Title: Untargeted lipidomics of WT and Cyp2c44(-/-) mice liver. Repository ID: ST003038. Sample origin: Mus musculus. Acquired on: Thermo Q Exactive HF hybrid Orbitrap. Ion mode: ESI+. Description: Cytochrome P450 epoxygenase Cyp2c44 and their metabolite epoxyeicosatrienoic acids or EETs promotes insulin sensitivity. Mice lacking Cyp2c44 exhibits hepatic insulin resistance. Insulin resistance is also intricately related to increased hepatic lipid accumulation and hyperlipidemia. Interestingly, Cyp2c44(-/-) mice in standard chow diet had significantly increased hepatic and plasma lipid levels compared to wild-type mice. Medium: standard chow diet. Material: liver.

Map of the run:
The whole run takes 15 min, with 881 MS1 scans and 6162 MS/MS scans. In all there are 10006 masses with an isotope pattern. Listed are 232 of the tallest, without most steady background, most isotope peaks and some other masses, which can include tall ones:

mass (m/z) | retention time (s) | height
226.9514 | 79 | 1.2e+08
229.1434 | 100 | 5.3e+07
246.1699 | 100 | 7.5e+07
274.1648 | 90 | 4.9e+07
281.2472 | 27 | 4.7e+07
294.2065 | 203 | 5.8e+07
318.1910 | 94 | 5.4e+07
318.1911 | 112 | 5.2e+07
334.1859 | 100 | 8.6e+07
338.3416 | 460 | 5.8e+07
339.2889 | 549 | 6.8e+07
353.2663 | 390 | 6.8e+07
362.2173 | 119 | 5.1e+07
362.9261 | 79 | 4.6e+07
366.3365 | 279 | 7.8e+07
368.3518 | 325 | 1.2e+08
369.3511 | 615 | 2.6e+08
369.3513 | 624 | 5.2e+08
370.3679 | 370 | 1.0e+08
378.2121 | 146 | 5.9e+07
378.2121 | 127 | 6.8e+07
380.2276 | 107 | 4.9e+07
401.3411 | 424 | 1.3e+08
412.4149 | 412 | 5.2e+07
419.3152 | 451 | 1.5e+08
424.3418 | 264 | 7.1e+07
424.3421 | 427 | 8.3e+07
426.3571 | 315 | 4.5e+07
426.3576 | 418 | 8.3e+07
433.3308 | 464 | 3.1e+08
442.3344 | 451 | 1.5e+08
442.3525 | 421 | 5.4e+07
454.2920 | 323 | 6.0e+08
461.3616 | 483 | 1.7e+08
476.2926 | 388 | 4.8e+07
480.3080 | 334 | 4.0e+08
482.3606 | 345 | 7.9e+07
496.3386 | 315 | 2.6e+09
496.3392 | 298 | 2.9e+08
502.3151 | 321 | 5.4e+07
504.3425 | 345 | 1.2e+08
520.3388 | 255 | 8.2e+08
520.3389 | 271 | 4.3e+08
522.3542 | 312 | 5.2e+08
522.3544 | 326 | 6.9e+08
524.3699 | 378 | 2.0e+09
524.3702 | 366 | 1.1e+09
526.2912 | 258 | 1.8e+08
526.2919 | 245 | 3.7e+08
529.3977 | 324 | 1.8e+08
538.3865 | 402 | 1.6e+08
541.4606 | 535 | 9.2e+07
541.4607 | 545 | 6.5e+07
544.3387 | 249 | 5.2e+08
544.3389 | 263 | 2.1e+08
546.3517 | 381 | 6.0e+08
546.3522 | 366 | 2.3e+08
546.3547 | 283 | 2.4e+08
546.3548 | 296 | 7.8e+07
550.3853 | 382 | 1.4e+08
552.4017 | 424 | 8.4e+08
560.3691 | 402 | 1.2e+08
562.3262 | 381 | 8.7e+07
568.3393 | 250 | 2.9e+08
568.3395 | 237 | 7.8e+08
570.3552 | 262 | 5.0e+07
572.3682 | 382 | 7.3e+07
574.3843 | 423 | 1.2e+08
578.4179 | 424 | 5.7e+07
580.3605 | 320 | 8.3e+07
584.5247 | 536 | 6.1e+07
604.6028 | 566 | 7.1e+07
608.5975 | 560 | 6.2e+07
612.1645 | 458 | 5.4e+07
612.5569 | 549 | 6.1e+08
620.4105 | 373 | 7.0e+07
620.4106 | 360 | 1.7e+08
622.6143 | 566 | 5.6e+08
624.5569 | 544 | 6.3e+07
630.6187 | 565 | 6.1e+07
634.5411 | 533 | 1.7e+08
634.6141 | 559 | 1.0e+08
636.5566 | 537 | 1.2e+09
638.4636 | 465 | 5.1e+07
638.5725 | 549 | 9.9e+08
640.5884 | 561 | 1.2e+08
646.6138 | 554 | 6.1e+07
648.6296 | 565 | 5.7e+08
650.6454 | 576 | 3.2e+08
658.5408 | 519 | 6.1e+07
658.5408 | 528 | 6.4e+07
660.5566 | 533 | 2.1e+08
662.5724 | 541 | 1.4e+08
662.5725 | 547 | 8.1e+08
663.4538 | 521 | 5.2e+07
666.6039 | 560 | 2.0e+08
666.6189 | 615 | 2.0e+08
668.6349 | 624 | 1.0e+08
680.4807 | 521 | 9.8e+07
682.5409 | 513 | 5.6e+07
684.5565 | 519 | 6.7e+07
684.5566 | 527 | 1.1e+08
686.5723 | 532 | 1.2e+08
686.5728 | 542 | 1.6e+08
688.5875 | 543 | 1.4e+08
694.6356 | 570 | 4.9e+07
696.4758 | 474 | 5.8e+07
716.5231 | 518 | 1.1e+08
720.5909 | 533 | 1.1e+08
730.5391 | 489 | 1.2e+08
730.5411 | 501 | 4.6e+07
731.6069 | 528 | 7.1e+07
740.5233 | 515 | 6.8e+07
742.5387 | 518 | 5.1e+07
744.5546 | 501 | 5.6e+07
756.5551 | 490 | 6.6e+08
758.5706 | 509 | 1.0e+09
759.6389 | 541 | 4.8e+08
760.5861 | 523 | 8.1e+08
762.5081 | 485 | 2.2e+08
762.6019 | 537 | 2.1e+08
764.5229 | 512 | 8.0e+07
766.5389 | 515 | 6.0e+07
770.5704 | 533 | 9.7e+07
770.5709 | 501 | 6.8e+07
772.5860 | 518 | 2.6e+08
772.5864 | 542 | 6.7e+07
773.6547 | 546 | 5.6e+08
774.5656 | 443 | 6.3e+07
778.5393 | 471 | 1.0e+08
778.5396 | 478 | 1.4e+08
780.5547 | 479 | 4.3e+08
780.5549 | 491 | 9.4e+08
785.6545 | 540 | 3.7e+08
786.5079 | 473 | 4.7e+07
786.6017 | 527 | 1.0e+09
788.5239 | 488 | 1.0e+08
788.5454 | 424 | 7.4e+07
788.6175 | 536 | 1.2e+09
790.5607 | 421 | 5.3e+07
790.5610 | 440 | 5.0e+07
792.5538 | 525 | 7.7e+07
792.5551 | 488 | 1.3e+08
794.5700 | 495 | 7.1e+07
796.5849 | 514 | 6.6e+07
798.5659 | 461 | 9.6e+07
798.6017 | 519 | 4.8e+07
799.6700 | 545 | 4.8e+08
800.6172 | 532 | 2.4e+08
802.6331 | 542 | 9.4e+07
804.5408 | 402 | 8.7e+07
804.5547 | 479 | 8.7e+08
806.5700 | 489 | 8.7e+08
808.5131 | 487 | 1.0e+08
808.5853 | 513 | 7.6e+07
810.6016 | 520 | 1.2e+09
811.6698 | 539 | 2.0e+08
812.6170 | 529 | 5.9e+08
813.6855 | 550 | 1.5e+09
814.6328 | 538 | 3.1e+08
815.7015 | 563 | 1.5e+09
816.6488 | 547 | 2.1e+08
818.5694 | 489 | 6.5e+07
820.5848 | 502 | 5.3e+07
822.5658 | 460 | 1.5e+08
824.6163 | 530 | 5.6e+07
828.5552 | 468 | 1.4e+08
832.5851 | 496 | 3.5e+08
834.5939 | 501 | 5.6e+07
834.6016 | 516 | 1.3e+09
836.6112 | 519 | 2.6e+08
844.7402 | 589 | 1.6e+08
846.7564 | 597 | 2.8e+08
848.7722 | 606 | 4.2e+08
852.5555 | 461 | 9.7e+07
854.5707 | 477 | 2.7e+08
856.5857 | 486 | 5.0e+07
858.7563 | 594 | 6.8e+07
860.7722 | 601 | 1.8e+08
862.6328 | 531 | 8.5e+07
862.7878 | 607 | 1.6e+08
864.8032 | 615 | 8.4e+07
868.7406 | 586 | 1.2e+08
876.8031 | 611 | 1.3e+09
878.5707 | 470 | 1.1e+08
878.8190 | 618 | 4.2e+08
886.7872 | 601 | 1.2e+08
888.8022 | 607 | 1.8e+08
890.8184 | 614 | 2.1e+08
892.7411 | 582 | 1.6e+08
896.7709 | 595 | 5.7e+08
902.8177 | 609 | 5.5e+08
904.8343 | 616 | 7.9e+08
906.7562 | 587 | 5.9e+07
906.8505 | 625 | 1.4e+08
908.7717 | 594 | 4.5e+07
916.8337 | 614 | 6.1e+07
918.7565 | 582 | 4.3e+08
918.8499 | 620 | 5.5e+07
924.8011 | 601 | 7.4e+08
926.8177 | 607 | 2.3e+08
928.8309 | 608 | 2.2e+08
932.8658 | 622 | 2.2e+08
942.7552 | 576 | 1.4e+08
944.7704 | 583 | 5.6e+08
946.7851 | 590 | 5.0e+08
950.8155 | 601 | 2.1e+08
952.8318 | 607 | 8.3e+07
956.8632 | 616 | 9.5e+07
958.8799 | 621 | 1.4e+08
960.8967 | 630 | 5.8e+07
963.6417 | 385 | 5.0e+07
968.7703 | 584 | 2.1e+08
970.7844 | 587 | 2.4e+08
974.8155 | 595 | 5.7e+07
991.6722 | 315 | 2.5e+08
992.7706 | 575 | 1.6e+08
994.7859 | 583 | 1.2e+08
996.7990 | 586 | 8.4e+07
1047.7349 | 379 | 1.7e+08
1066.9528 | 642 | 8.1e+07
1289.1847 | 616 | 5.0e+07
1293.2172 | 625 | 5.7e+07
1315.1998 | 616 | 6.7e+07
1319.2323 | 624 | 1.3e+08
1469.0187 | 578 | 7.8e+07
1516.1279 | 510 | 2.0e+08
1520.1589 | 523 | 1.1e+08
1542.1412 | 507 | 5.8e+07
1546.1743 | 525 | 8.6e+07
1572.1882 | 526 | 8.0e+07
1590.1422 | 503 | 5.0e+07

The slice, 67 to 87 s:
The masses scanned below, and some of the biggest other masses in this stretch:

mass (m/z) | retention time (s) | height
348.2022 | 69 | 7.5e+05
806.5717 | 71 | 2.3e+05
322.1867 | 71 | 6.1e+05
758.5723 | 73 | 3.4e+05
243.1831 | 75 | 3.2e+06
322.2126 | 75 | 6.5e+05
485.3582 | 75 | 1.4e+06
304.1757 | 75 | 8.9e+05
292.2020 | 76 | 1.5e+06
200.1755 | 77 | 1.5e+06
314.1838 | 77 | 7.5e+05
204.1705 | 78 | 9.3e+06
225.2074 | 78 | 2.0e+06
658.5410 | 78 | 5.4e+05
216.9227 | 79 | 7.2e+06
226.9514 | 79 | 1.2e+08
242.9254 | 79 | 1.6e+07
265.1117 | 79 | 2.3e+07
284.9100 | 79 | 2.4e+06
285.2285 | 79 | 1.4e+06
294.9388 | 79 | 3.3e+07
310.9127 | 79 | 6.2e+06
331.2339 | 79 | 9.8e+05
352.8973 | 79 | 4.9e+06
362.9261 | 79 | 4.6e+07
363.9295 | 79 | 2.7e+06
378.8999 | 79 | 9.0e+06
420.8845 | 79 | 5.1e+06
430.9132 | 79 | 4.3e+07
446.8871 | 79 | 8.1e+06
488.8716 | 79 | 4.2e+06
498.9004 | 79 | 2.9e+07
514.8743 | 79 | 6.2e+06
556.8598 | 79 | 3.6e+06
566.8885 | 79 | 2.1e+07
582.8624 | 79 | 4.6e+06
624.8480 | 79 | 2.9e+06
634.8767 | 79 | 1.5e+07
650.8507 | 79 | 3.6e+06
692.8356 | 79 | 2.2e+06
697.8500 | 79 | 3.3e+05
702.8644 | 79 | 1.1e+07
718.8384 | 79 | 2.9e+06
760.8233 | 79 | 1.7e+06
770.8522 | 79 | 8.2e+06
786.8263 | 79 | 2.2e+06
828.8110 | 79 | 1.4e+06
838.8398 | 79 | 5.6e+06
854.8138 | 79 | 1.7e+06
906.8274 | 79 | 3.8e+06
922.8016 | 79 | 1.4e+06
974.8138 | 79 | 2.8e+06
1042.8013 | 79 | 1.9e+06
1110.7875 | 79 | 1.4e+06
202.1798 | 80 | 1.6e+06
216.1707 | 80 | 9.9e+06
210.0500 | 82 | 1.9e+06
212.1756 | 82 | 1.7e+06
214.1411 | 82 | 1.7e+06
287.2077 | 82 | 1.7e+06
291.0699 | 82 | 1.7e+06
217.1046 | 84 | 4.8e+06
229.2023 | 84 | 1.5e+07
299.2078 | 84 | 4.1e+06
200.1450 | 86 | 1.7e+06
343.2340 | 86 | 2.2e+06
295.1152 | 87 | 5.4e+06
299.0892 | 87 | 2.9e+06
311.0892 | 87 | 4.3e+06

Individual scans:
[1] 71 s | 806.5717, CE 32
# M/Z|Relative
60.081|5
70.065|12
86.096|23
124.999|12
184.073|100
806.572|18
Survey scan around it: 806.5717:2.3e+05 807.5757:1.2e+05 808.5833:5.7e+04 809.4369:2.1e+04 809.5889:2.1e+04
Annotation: Lipid: PC 38:6 (C46H80NO8P, [M+H]+).
Peak formulas, by exact mass:
60.081 = C3H10N+
70.065 = C4H8N+
86.096 = C5H12N+
124.999 = C2H6O4P+
184.073 = C5H15NO4P+
806.572 = precursor

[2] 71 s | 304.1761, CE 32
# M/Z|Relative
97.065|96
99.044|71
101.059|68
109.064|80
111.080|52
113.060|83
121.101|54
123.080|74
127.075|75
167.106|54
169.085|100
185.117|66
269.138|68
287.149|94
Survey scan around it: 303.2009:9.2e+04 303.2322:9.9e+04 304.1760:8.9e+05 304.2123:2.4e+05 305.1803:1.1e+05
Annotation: Composition C14H26NO6+; not identified further.
Peak formulas, by exact mass:
97.065 = C6H9O+
99.044 = C5H7O2+
101.059 = C5H9O2+
109.064 = C7H9O+ (loss of C7H17NO5)
111.080 = C7H11O+ (loss of C7H15NO5)
113.060 = C6H9O2+ (loss of C8H17NO4)
127.075 = C7H11O2+ (loss of C7H15NO4)
167.106 = C10H15O2+ (loss of C4H11NO4)
169.085 = C9H13O3+ (loss of C5H13NO3)
185.117 = C10H17O3+ (loss of C4H9NO3)
269.138 = C14H21O5+ (loss of H2O + NH3)
287.149 = C14H23O6+ (loss of NH3)

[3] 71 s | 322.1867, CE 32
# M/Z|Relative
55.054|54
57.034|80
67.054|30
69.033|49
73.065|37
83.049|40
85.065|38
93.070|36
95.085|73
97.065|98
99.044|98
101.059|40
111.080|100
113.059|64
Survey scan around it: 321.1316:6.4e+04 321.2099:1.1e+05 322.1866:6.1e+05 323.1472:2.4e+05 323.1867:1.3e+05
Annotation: Likely formula C14H24O7 ([M+NH4]+, ion C14H28NO7+).
Peak formulas, by exact mass:
55.054 = C4H7+
57.034 = C3H5O+
67.054 = C5H7+
69.033 = C4H5O+
73.065 = C4H9O+
83.049 = C5H7O+
85.065 = C5H9O+
93.070 = C7H9+
95.085 = C7H11+
97.065 = C6H9O+
99.044 = C5H7O2+
101.059 = C5H9O2+
111.080 = C7H11O+
113.059 = C6H9O2+

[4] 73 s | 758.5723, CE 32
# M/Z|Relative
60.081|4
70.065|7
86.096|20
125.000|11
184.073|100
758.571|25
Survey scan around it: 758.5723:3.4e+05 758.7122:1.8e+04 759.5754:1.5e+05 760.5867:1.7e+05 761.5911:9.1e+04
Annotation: [M+H]+ of PC 34:2, C42H80NO8P (rule-based lipid annotation).
Peak formulas, by exact mass:
70.065 = C4H8N+
86.096 = C5H12N+
125.000 = C2H6O4P+
184.073 = C5H15NO4P+
758.571 = precursor

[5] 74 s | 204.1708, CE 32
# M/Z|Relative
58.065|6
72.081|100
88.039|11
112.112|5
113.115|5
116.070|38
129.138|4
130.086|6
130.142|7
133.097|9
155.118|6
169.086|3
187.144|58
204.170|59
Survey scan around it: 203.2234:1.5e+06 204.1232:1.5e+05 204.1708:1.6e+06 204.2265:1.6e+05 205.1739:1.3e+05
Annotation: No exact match. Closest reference: 3-hydroxypropionyl spermidine, NCCCNCCCCNC(=O)CCO ([M+H]+ 218.1863), shifted by -14.0157 (-CH2). 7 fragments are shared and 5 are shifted. So [M+H]+ of C9H21N3O2. Suggests one CH2 fewer (demethylated form or lower homolog). Treat the relationship as a lead only.
Peak formulas, by exact mass:
58.065 = C3H8N+ (loss of C6H14N2O2)
72.081 = C4H10N+ (loss of C5H12N2O2)
88.039 = C3H6NO2+ (loss of C6H16N2)
112.112 = C7H14N+ (loss of C2H8N2O2)
116.070 = C5H10NO2+ (loss of C4H12N2)
129.138 = C7H17N2+ (loss of C2H5NO2)
130.086 = C6H12NO2+ (loss of C3H10N2)
133.097 = C5H13N2O2+ (loss of C4H9N)
155.118 = C8H15N2O+
187.144 = C9H19N2O2+ (loss of NH3)
204.170 = precursor

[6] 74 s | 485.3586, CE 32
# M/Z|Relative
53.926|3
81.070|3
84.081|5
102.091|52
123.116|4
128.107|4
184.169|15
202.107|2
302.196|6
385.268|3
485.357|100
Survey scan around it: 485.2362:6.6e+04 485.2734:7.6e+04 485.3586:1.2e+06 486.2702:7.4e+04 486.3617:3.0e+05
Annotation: Likely CC1(C)CC(OC(=O)CCC(=O)OC2CC(C)(C)N(CCO)C(C)(C)C2)CC(C)(C)N1CCO (C26H48N2O6, [M+H]+). Likely class: Piperidines.
Peak formulas, by exact mass:
81.070 = C6H9+
84.081 = C5H10N+ tetrahydropyridinium (piperidine type)
102.091 = C5H12NO+
128.107 = C7H14NO+
184.169 = C11H22NO+ (piece *C1CC(C)(C)N(CCO)C(C)(C)C1)
302.196 = C15H28NO5+ (piece *OC(=O)CCC(=O)OC1CC(C)(C)N(CCO)C(C)(C)C1)
385.268 = C20H37N2O5+ (loss of C6H12O)
485.357 = precursor
Chance of each structure for C26H48N2O6 [M+H]+:
CC1(C)CC(OC(=O)CCC(=O)OC2CC(C)(C)N(CCO)C(C)(C)C2)CC(C)(C)N1CCO: 71%
CCON1C(C)(C)CC(OC(=O)CCC(=O)OC2CC(C)(C)N(OCC)C(C)(C)C2)CC1(C)C: 4%
not listed: 25%

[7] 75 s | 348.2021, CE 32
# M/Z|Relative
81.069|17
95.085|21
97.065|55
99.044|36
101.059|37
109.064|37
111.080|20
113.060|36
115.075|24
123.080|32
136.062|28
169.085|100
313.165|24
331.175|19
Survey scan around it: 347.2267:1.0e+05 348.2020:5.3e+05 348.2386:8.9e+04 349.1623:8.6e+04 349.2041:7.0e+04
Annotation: Composition C16H30NO7+; not identified further.
Peak formulas, by exact mass:
81.069 = C6H9+
95.085 = C7H11+
97.065 = C6H9O+
99.044 = C5H7O2+
101.059 = C5H9O2+
109.064 = C7H9O+
111.080 = C7H11O+
113.060 = C6H9O2+
115.075 = C6H11O2+
169.085 = C9H13O3+ (loss of C7H17NO4)
313.165 = C16H25O6+ (loss of H2O + NH3)
331.175 = C16H27O7+ (loss of NH3)

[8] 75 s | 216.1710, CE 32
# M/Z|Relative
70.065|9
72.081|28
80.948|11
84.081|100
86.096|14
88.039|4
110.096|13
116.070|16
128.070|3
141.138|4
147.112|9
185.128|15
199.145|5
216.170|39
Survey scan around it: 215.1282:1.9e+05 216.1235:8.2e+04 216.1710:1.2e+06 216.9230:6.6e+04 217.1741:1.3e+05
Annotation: Likely formula C10H21N3O2 ([M+H]+, ion C10H22N3O2+).
Peak formulas, by exact mass:
70.065 = C4H8N+ (loss of C6H14N2O2)
72.081 = C4H10N+ (loss of C6H12N2O2)
84.081 = C5H10N+ (loss of C5H12N2O2)
86.096 = C5H12N+ (loss of C5H10N2O2)
110.096 = C7H12N+ (loss of C3H10N2O2)
116.070 = C5H10NO2+ (loss of C5H12N2)
141.138 = C8H17N2+ (loss of C2H5NO2)
147.112 = C6H15N2O2+ (loss of C4H7N)
185.128 = C9H17N2O2+ (loss of CH5N)
199.145 = C10H19N2O2+ (loss of NH3)
216.170 = precursor

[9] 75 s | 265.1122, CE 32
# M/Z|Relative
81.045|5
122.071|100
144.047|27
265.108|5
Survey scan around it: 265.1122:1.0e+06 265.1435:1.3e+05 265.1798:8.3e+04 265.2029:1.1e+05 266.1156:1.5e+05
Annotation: Composition C12H17N4OS+; not identified further.
Peak formulas, by exact mass:
81.045 = C4H5N2+ (loss of C8H12N2OS)
122.071 = C6H8N3+ (loss of C6H9NOS)
144.047 = C6H10NOS+ (loss of C6H7N3)
265.108 = precursor

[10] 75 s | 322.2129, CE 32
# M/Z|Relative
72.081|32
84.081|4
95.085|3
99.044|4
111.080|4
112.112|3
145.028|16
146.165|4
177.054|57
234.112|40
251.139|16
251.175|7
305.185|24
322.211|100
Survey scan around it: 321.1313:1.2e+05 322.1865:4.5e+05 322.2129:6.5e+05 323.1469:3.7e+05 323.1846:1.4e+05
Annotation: Likely formula C17H27N3O3 ([M+H]+, ion C17H28N3O3+).
Peak formulas, by exact mass:
72.081 = C4H10N+
84.081 = C5H10N+
95.085 = C7H11+
99.044 = C5H7O2+
111.080 = C7H11O+
112.112 = C7H14N+
145.028 = C9H5O2+
146.165 = C7H20N3+ (loss of C10H8O3)
177.054 = C10H9O3+ (loss of C7H19N3)
234.112 = C13H16NO3+ (loss of C4H12N2)
251.139 = C13H19N2O3+ (loss of C4H9N)
251.175 = C14H23N2O2+ (loss of C3H5NO)
305.185 = C17H25N2O3+ (loss of NH3)
322.211 = precursor
Chance of each structure for C17H27N3O3 [M+H]+:
COc1cc(C=CC(=O)NCCCNCCCCN)ccc1O (in silico): 18%
COc1cc(C=CC(=O)NCCCCNCCCN)ccc1O: 16%
not listed: 66%

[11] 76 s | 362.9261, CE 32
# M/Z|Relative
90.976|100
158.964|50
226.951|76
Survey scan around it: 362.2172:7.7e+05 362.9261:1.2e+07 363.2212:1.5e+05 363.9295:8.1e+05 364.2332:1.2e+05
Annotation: Reads as salt cluster ion.

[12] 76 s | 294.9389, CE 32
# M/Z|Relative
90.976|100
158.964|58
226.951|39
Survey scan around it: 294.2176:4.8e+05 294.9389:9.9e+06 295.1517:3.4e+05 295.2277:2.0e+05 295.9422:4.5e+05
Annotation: Reads as salt cluster ion.

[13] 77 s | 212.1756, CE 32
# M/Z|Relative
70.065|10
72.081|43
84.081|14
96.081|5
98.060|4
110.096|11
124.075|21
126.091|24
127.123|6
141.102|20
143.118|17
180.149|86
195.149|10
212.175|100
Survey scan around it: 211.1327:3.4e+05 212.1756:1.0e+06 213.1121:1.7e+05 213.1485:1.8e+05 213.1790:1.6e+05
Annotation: Composition C11H22N3O+; not identified further.
Peak formulas, by exact mass:
70.065 = C4H8N+ (loss of C7H14N2O)
72.081 = C4H10N+ (loss of C7H12N2O)
84.081 = C5H10N+ (loss of C6H12N2O)
96.081 = C6H10N+ (loss of C5H12N2O)
98.060 = C5H8NO+ (loss of C6H14N2)
110.096 = C7H12N+ (loss of C4H10N2O)
124.075 = C7H10NO+ (loss of C4H12N2)
126.091 = C7H12NO+ (loss of C4H10N2)
127.123 = C7H15N2+ (loss of C4H7NO)
141.102 = C7H13N2O+ (loss of C4H9N)
143.118 = C7H15N2O+ (loss of C4H7N)
180.149 = C10H18N3+ (loss of CH4O)
195.149 = C11H19N2O+ (loss of NH3)
212.175 = precursor

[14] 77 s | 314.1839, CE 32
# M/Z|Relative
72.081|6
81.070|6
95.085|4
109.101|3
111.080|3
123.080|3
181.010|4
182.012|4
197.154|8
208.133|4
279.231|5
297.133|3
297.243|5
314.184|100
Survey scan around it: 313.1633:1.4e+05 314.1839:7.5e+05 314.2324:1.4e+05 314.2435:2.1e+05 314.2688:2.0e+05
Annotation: Likely formula C16H25N3O2 ([M+Na]+, ion C16H25N3NaO2+). Another ion of the same compound would help confirm this.
Peak formulas, by exact mass:
72.081 = C4H10N+
81.070 = C6H9+
95.085 = C7H11+
109.101 = C8H13+
111.080 = C7H11O+
197.154 = C12H21O2+ (loss of C4H4N3Na)
208.133 = C12H18NO2+ (loss of C4H7N2Na)
314.184 = precursor

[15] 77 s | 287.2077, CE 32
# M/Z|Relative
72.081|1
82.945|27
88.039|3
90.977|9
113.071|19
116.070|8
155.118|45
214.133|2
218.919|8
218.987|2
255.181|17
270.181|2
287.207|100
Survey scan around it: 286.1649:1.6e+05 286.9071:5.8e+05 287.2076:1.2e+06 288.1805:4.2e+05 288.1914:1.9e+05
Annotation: Composition C13H27N4O3+; not identified further.
Peak formulas, by exact mass:
88.039 = C3H6NO2+ (loss of C10H21N3O)
113.071 = C5H9N2O+ (loss of C8H18N2O2)
116.070 = C5H10NO2+ (loss of C8H17N3O)
155.118 = C8H15N2O+ (loss of C5H12N2O2)
255.181 = C12H23N4O2+ (loss of CH4O)
287.207 = precursor

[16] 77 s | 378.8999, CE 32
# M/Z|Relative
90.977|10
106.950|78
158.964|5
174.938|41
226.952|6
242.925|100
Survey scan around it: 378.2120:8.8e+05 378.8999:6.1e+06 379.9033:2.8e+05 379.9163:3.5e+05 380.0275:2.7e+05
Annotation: Reads as inorganic or metal-containing ion.

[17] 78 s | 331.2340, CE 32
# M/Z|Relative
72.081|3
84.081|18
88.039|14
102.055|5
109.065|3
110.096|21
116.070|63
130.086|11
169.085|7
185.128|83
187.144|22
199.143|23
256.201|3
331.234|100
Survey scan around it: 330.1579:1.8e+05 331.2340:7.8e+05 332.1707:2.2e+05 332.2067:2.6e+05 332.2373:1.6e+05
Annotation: Best ion formula, uncertain: C15H31N4O4+. This spectrum alone may not be enough to confirm it.
Peak formulas, by exact mass:
84.081 = C5H10N+
88.039 = C3H6NO2+
102.055 = C4H8NO2+
110.096 = C7H12N+
116.070 = C5H10NO2+
130.086 = C6H12NO2+
169.085 = C9H13O3+ (loss of C6H18N4O)
185.128 = C9H17N2O2+ (loss of C6H14N2O2)
187.144 = C9H19N2O2+ (loss of C6H12N2O2)
199.143 = C10H19N2O2+ (loss of C5H12N2O2)
331.234 = precursor

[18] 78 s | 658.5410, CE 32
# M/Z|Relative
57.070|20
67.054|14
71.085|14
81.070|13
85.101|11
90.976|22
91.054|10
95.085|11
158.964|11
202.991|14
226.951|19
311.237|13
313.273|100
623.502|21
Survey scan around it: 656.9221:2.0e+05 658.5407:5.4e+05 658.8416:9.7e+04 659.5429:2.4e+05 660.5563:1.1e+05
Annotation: Lipid: DG 16:0_22:6 (C41H68O5, [M+NH4]+). Chain lengths come from the fragments; sn-positions and double-bond positions are open.
Peak formulas, by exact mass:
57.070 = C4H9+
67.054 = C5H7+
71.085 = C5H11+
81.070 = C6H9+
85.101 = C6H13+
91.054 = C7H7+
95.085 = C7H11+
311.237 = C22H31O+
313.273 = C19H37O3+
623.502 = C41H67O4+ (loss of H2O + NH3)

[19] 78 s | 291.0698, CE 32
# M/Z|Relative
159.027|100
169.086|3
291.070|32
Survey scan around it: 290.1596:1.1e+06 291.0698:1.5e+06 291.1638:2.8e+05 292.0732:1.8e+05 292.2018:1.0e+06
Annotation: Likely Inosine, O=c1nc[nH]c2c1ncn2C1OC(CO)C(O)C1O (C10H12N4O5, [M+Na]+). Likely class: Purine nucleosides.
Peak formulas, by exact mass:
159.027 = C5H4N4NaO+ (loss of C5H8O4)
291.070 = precursor
Chance of each structure for C10H12N4O5 [M+Na]+:
Inosine, O=c1nc[nH]c2c1ncn2C1OC(CO)C(O)C1O: 74%
Allopurinol riboside, OCC1OC(n2ncc3c(O)ncnc32)C(O)C1O: 6%
not listed: 20%

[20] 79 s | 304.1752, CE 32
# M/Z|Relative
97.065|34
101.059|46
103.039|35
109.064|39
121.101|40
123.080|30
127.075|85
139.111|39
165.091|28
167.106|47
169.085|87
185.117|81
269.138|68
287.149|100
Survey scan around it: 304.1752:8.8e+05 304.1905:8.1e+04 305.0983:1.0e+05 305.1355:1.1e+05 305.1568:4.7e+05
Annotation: Composition C14H26NO6+; not identified further.
Peak formulas, by exact mass:
97.065 = C6H9O+
101.059 = C5H9O2+
103.039 = C4H7O3+
109.064 = C7H9O+ (loss of C7H17NO5)
127.075 = C7H11O2+ (loss of C7H15NO4)
139.111 = C9H15O+ (loss of C5H11NO5)
165.091 = C10H13O2+
167.106 = C10H15O2+ (loss of C4H11NO4)
169.085 = C9H13O3+ (loss of C5H13NO3)
185.117 = C10H17O3+ (loss of C4H9NO3)
269.138 = C14H21O5+ (loss of H2O + NH3)
287.149 = C14H23O6+ (loss of NH3)

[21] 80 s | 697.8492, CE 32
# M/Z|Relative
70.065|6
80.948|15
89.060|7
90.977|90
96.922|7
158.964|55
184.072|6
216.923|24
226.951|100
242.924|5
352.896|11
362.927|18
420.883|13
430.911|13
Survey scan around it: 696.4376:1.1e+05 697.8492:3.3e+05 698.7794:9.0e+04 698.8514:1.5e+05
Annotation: Reads as inorganic or metal-containing ion.

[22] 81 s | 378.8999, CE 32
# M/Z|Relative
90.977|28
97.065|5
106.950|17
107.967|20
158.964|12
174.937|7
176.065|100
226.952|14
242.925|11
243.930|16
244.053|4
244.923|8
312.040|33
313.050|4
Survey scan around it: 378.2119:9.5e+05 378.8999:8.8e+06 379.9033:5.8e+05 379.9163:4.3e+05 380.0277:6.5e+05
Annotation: Reads as inorganic or metal-containing ion. This scan alone may not settle the call.

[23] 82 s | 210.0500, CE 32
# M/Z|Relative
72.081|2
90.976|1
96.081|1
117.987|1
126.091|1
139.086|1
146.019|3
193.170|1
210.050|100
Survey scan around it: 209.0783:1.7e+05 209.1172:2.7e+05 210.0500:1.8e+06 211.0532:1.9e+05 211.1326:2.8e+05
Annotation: No confident match or formula.

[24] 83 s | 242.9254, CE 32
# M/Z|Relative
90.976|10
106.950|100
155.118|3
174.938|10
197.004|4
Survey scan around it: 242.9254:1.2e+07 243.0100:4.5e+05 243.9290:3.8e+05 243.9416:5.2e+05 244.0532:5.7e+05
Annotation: Reads as salt cluster ion (C3H3O6Na3K+).

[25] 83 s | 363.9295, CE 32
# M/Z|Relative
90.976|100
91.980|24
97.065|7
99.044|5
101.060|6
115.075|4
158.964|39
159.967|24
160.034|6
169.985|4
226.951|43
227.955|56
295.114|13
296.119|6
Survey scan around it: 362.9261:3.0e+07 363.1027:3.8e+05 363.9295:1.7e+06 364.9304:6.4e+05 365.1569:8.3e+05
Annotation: Reads as inorganic or metal-containing ion.

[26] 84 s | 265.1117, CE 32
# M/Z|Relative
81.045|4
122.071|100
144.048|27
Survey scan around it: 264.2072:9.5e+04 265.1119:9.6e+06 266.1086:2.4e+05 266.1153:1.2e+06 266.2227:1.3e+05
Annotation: Composition C12H17N4OS+; not identified further.
Peak formulas, by exact mass:
81.045 = C4H5N2+ (loss of C8H12N2OS)
122.071 = C6H8N3+ (loss of C6H9NOS)
144.048 = C6H10NOS+ (loss of C6H7N3)

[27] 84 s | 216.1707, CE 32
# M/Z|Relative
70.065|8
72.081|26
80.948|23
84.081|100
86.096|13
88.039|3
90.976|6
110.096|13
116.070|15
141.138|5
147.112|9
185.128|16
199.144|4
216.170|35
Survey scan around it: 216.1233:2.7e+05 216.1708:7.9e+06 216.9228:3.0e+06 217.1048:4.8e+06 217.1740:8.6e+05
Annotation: Likely formula C10H21N3O2 ([M+H]+, ion C10H22N3O2+).
Peak formulas, by exact mass:
70.065 = C4H8N+ (loss of C6H14N2O2)
72.081 = C4H10N+ (loss of C6H12N2O2)
84.081 = C5H10N+ (loss of C5H12N2O2)
86.096 = C5H12N+ (loss of C5H10N2O2)
110.096 = C7H12N+ (loss of C3H10N2O2)
116.070 = C5H10NO2+ (loss of C5H12N2)
141.138 = C8H17N2+ (loss of C2H5NO2)
147.112 = C6H15N2O2+ (loss of C4H7N)
185.128 = C9H17N2O2+ (loss of CH5N)
216.170 = precursor

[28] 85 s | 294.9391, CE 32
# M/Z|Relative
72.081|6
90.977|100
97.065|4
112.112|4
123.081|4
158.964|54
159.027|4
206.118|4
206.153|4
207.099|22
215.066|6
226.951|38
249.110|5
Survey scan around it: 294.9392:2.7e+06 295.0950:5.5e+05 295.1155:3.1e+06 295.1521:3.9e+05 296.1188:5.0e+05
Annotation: Reads as salt cluster ion. The spectrum may be mixed.

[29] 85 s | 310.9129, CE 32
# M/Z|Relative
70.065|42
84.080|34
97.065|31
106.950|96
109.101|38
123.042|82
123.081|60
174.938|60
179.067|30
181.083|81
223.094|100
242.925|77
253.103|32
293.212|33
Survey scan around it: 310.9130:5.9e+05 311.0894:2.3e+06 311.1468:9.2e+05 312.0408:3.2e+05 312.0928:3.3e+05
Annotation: Small ions: 109.101 C8H13+, 84.080 C5H10N+, 70.065 C4H8N+. Commonly read as 84.080 (lysine or pipecolate immonium), 70.065 (proline immonium), though other structures fit. The spectrum may be mixed.

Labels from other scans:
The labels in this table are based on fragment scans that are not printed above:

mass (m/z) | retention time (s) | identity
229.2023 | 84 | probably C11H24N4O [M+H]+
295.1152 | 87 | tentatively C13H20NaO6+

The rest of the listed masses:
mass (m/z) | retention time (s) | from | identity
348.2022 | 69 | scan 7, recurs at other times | C16H30NO7+ (perhaps background, or a peak's tail)
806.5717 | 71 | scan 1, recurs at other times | PC 38:6, C46H80NO8P [M+H]+ (perhaps background, or a peak's tail)
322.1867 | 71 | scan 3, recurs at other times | probably C14H24O7 [M+NH4]+ (perhaps background, or a peak's tail)
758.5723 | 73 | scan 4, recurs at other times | PC 34:2, C42H80NO8P [M+H]+ (perhaps background, or a peak's tail)
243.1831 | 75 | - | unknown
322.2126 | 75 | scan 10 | probably C17H27N3O3 [M+H]+
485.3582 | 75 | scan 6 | likely CC1(C)CC(OC(=O)CCC(=O)OC2CC(C)(C)N(CCO)C(C)(C)C2)CC(C)(C)N1CCO, C26H48N2O6 [M+H]+, usually a lab contaminant
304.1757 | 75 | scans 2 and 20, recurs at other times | C14H26NO6+ (perhaps background, or a peak's tail)
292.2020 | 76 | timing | probably [M+H]+ of the molecule that gives 314.1838 (C16H25N3O2)
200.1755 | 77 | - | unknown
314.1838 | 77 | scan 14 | probably C16H25N3O2 [M+Na]+
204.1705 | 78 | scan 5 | probably C9H21N3O2 [M+H]+
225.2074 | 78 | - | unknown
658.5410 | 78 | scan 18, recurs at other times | DG 16:0_22:6, C41H68O5 [M+NH4]+ (perhaps background, or a peak's tail)
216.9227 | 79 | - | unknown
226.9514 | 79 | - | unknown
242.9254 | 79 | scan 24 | probably a salt cluster ion
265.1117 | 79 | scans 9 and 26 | C12H17N4OS+
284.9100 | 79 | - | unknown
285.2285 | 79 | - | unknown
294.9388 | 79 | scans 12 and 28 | probably a salt cluster ion
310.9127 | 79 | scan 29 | unknown
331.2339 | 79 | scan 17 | tentatively C15H31N4O4+
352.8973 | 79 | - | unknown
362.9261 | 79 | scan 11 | probably a salt cluster ion
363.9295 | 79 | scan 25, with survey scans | probably an isotope peak of 362.9261
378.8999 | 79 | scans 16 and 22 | probably an inorganic or metal-containing ion
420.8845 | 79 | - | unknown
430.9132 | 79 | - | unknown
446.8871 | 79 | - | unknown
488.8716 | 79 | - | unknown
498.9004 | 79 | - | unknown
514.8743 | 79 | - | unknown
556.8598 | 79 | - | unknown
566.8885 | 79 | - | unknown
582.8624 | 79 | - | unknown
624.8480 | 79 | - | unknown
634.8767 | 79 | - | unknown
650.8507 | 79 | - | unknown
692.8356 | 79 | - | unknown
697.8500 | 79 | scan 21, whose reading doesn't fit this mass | unknown
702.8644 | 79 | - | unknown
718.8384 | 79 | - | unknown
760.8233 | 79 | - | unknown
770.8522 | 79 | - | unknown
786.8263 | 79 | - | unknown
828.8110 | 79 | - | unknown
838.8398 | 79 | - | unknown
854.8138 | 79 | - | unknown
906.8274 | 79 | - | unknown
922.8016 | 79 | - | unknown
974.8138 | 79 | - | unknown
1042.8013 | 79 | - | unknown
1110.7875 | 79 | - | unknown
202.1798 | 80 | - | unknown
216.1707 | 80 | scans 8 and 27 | probably C10H21N3O2 [M+H]+
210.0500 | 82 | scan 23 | unknown
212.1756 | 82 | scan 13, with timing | probably [M+H-NH3]+ of the molecule that gives 229.2023 (C11H24N4O)
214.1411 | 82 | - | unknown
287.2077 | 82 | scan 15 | C13H27N4O3+
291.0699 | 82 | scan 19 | likely Inosine, C10H12N4O5 [M+Na]+
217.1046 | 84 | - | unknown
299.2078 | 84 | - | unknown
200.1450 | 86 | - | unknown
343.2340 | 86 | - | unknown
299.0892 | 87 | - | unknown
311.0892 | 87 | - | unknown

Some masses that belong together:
- At 77 s, 2 masses probably come from one molecule, C16H25N3O2: 314.1838 [M+Na]+ and 292.2020 [M+H]+.
- At 84 s, 2 masses probably come from one molecule, C11H24N4O: 229.2023 [M+H]+ and 212.1756 [M+H-NH3]+.